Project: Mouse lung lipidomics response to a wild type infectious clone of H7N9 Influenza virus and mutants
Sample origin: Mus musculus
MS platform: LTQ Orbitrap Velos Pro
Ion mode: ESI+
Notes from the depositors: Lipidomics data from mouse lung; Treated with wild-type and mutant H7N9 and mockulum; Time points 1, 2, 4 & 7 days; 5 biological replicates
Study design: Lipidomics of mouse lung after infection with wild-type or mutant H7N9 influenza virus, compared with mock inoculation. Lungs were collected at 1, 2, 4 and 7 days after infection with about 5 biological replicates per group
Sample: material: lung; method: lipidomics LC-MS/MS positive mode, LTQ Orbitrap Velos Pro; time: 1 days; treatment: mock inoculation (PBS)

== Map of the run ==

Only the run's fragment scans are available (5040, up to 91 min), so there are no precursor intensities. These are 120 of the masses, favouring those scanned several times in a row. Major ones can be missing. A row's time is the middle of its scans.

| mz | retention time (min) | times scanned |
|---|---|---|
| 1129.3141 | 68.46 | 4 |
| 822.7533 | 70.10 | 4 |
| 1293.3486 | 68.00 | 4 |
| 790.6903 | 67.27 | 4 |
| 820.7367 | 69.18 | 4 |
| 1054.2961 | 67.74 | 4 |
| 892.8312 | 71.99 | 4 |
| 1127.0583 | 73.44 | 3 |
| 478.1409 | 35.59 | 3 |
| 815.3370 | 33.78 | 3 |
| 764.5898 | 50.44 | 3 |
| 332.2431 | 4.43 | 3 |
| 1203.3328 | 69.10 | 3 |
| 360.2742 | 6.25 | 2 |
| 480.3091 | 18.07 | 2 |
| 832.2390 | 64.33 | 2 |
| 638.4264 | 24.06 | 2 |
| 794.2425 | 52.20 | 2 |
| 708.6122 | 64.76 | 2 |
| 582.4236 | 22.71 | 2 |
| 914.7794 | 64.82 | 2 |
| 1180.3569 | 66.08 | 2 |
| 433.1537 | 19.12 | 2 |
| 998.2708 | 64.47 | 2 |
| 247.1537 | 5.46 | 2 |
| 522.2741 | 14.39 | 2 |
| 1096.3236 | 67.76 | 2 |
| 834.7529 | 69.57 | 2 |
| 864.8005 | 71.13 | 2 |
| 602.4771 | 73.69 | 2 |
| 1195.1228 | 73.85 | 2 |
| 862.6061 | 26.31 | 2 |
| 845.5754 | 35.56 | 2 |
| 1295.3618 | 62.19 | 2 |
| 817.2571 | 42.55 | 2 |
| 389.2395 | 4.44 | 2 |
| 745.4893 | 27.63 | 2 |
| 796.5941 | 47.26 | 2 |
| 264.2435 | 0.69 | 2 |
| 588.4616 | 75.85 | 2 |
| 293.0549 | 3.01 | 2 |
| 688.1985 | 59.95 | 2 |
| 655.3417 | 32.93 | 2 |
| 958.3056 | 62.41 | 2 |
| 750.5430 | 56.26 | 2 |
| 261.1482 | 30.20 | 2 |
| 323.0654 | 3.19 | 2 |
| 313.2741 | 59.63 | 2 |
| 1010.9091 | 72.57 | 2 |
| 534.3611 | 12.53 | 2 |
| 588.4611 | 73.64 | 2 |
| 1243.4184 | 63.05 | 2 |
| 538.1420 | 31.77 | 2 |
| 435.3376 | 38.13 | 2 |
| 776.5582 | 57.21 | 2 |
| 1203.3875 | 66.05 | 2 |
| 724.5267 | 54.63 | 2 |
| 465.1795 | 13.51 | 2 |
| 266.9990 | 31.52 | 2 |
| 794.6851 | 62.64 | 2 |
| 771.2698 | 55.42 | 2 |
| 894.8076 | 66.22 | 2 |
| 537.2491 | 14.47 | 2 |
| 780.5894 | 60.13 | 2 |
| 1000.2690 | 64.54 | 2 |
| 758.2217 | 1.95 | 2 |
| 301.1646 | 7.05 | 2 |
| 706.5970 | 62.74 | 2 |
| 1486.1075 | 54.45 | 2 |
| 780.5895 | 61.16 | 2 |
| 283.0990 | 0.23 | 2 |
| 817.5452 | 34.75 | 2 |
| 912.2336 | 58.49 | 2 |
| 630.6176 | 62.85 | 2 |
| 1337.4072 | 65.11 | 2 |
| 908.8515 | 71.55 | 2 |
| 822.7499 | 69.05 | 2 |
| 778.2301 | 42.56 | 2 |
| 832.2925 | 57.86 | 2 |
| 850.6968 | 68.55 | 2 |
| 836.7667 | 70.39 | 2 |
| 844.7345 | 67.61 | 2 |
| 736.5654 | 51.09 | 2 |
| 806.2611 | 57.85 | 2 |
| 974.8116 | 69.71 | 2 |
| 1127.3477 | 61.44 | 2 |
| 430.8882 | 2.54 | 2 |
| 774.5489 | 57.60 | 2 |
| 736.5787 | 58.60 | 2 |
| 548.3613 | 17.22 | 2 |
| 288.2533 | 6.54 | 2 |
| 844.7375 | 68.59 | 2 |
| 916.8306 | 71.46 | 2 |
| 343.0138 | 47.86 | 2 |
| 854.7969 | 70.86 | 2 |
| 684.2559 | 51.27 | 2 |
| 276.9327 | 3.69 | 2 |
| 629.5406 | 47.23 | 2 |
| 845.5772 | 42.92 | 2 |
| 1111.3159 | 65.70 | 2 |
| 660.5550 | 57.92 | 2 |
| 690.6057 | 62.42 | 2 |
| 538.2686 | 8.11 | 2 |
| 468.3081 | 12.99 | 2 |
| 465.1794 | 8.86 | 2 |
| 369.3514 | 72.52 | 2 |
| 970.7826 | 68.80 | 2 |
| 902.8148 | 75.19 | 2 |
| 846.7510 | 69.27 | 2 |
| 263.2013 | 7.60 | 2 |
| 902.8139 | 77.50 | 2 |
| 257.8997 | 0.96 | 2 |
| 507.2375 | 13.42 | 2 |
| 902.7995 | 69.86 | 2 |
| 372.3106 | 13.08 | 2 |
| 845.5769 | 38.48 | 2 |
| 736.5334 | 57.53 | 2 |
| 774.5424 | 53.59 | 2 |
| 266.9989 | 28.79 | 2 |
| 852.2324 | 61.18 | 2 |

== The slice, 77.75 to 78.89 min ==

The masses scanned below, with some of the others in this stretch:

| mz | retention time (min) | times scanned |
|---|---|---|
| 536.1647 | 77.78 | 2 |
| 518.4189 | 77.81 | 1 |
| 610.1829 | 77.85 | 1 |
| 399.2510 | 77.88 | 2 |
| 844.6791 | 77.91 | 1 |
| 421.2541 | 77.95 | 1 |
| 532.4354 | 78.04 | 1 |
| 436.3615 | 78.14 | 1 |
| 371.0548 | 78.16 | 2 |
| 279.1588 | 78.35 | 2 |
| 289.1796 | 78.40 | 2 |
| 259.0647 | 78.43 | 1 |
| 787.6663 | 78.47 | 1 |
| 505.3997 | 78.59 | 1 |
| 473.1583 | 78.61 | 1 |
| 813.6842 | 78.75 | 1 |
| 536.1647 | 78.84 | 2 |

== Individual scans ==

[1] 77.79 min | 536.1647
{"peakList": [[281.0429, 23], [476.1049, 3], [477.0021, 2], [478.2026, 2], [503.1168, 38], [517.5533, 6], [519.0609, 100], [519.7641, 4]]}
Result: Likely siloxane background ion. This scan alone may not settle the call.

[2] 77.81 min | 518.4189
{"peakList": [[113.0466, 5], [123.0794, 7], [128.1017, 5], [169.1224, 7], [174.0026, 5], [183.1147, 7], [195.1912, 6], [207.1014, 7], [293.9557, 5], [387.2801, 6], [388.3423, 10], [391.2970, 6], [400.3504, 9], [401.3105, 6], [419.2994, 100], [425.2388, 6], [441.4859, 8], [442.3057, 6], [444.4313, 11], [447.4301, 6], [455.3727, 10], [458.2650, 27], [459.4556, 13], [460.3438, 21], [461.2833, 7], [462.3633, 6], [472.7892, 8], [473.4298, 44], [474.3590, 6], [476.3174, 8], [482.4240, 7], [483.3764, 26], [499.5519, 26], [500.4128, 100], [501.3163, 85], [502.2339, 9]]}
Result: Best ion formula, uncertain: C32H56NO4+.

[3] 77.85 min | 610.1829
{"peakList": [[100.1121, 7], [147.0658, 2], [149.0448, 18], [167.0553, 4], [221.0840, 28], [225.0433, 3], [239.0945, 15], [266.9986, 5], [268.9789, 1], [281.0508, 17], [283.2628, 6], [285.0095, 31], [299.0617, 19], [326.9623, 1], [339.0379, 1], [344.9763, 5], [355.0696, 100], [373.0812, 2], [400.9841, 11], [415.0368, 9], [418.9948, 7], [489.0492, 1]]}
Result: Low-mass fragments fit 149.0448 C5H9O5+, 100.1121 C6H14N+. No confident formula. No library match.

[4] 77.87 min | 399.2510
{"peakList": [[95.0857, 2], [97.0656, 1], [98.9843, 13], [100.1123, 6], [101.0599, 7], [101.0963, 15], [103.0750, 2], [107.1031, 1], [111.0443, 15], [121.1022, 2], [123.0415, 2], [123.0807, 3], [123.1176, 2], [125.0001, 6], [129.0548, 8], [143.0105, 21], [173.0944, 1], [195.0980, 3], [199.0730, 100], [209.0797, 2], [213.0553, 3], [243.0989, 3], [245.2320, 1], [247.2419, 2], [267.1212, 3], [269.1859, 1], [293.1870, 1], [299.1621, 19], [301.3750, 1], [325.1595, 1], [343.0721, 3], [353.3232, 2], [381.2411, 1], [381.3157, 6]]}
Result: Tentative: Tri(butoxyethyl)phosphate (C18H39O7P, [M+H]+), O(CCCC)CCOP(=O)(OCCOCCCC)OCCOCCCC, or a close isomer. Class: Organic acids and derivatives > Organic phosphoric acids and derivatives.
Annotated peaks:
- 98.9843 H4O4P+
- 101.0963 C6H13O+
- 125.0001 C2H6O4P+
- 143.0105 C2H8O5P+
- 199.0730 C6H16O5P+
- 243.0989 C8H20O6P+
- 299.1621 C12H28O6P+

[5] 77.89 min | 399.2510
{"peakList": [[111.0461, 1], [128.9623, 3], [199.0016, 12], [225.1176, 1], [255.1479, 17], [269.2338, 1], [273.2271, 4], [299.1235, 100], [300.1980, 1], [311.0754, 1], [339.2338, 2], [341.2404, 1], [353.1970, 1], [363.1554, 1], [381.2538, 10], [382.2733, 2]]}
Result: Ion formula C18H40O7P+; adduct and structure open. This scan alone may not settle the call.

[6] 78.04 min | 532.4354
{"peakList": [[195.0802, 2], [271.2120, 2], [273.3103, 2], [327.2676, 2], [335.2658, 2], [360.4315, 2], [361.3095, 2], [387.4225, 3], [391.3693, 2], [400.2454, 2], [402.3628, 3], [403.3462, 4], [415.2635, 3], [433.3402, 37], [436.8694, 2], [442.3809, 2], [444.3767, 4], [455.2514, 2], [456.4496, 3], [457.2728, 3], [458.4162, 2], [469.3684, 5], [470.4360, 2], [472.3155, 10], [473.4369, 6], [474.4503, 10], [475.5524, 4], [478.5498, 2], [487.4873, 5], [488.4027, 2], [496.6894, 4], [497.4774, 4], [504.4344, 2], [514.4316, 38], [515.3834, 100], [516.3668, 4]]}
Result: Best ion formula, uncertain: C33H58NO4+. Much of the strong signal is not assigned to this ion.

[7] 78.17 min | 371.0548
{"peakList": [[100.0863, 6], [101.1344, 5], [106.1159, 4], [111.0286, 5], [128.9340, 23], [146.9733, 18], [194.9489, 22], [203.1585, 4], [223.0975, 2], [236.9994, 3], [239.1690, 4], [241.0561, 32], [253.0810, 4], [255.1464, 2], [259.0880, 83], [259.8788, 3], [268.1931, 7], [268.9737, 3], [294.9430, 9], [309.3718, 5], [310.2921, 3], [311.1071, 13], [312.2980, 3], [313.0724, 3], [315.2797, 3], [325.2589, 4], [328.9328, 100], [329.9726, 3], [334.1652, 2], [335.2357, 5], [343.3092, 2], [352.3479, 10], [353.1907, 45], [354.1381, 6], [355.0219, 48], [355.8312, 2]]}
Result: Likely metal adduct ion. This scan alone may not settle the call.

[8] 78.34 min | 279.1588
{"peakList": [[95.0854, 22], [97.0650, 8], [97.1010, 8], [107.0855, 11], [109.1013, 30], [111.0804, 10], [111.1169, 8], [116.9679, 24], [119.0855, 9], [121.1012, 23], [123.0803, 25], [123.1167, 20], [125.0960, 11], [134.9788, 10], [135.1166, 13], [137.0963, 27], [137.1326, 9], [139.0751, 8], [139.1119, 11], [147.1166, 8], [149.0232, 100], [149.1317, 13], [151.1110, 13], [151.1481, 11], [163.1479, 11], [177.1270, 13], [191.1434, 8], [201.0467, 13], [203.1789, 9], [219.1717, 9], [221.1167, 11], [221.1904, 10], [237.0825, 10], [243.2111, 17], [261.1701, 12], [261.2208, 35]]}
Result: Ion C16H23O4+, likely [M+H]+ of C16H22O4; structure open. Class: Benzene and substituted derivatives.
Annotated peaks:
- 95.0854 C7H11+
- 97.0650 C6H9O+
- 97.1010 C7H13+
- 107.0855 C8H11+
- 109.1013 C8H13+
- 111.0804 C7H11O+
- 111.1169 C8H15+
- 119.0855 C9H11+
- 121.1012 C9H13+
- 123.0803 C8H11O+
- 123.1167 C9H15+
- 125.0960 C8H13O+
- 135.1166 C10H15+
- 137.0963 C9H13O+
- 137.1326 C10H17+
- 139.0751 C8H11O2+
- 139.1119 C9H15O+
- 147.1166 C11H15+
- 149.0232 C8H5O3+
- 149.1317 C11H17+
- 151.1110 C10H15O+
- 151.1481 C11H19+
- 163.1479 C12H19+
- 177.1270 C12H17O+
- 191.1434 C13H19O+
- 221.1167 C13H17O3+

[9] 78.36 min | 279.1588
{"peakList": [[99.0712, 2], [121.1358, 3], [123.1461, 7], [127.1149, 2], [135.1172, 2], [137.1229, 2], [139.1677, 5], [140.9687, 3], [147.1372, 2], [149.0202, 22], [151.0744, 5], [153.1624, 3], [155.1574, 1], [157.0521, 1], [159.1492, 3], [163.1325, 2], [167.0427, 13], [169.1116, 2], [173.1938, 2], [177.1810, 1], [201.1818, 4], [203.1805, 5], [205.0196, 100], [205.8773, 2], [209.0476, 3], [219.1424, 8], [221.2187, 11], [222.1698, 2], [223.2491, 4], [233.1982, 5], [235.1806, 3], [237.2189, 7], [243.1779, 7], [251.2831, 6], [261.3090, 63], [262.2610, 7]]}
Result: Ion formula C16H23O4+; adduct and structure open. This scan alone may not settle the call. Much of the strong signal is not assigned to this ion.

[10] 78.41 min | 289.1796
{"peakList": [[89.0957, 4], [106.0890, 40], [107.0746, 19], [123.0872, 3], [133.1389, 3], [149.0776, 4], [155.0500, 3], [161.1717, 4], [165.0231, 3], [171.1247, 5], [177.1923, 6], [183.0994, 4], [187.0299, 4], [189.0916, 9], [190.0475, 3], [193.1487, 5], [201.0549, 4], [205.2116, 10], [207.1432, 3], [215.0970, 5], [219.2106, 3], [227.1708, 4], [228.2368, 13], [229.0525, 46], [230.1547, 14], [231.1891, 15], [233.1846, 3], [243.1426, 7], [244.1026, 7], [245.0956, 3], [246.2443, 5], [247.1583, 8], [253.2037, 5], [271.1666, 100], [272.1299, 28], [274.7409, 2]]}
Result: Best ion formula, uncertain: C18H25O3+. Much of the strong signal is not assigned to this ion.

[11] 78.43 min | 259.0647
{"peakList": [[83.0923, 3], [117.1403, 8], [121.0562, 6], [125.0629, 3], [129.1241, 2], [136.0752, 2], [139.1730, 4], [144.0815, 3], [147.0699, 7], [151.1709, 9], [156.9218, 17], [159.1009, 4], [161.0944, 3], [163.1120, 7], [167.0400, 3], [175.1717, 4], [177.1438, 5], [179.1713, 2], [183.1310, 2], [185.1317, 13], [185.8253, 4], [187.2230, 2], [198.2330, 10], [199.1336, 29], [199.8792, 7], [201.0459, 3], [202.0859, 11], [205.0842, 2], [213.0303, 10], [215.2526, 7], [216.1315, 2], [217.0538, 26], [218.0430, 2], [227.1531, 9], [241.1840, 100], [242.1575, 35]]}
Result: Losses from the precursor: C2H2O to 217.0538. Low-mass fragments fit 163.1120 C11H15O+. No confident formula. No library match.

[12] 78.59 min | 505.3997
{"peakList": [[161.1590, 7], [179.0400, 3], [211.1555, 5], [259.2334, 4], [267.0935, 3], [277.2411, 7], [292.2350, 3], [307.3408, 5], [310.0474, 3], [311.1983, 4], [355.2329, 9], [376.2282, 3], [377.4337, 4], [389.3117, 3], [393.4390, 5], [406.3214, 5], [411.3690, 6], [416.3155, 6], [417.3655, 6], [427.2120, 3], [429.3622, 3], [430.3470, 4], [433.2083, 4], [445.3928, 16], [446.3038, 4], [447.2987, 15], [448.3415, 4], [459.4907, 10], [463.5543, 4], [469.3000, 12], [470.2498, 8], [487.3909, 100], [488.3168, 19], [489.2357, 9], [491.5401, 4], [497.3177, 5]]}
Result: Best ion formula, uncertain: C30H53N2O4+.
Annotated peaks:
- 416.3155 C26H42NO3+
- 445.3928 C29H51NO2+•
- 487.3909 C30H51N2O3+
Structure candidates for C30H52N2O4 [M+H]+, most likely first:
- CC(CCC(=O)NCCN1CCCC1)C1CCC2C3C(O)CC4CC(O)CCC4(C)C3CC(O)C12C (16%)
- something else (84%)

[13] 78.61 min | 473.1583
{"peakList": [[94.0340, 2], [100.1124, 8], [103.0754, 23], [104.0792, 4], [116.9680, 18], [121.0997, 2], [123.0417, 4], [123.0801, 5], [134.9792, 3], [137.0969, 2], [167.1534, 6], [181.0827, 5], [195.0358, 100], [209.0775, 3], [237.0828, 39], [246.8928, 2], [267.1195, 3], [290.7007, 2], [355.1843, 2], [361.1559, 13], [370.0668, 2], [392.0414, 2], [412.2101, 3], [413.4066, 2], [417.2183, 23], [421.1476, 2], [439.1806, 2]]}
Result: Low-mass fragments fit 103.0754 C5H11O2+, 100.1124 C6H14N+. No confident formula. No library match.

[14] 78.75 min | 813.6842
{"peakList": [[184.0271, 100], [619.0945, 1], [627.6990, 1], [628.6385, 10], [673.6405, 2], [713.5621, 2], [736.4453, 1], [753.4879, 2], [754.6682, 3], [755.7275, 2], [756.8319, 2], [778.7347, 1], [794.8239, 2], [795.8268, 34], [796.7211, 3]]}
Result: Best ion formula, uncertain: C47H94N2O6P+.

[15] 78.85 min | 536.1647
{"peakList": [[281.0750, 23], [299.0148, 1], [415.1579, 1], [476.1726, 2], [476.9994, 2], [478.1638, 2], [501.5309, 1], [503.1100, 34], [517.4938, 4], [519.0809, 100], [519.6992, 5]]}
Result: Likely siloxane background ion. This scan alone may not settle the call.

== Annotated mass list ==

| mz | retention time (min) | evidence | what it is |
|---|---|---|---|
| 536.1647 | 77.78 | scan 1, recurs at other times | probably a siloxane background ion (perhaps background, or a peak's tail) |
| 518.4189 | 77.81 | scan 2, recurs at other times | tentatively C32H56NO4+ (perhaps background, or a peak's tail) |
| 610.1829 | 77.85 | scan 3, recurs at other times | unlabelled (perhaps background, or a peak's tail) |
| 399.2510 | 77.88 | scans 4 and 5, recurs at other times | tentatively Tri(butoxyethyl)phosphate or an isomer, C18H39O7P [M+H]+, usually a lab contaminant (perhaps background, or a peak's tail) |
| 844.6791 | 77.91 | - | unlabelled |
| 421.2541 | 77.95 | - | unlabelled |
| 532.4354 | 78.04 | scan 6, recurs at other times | tentatively C33H58NO4+ (the spectrum may be mixed) (perhaps background, or a peak's tail) |
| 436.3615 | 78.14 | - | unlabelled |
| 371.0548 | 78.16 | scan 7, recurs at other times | probably a metal adduct ion (perhaps background, or a peak's tail) |
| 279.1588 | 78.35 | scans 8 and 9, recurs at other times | probably C16H22O4 [M+H]+ (perhaps background, or a peak's tail) |
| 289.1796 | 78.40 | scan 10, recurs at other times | tentatively C18H25O3+ (the spectrum may be mixed) (perhaps background, or a peak's tail) |
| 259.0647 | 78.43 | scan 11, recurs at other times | unlabelled (perhaps background, or a peak's tail) |
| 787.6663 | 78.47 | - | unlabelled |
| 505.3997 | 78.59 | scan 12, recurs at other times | tentatively C30H53N2O4+ (perhaps background, or a peak's tail) |
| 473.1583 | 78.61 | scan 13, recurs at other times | unlabelled (perhaps background, or a peak's tail) |
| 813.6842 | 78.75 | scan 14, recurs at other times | tentatively C47H94N2O6P+ (perhaps background, or a peak's tail) |
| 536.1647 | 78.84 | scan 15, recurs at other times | probably a siloxane background ion (perhaps background, or a peak's tail) |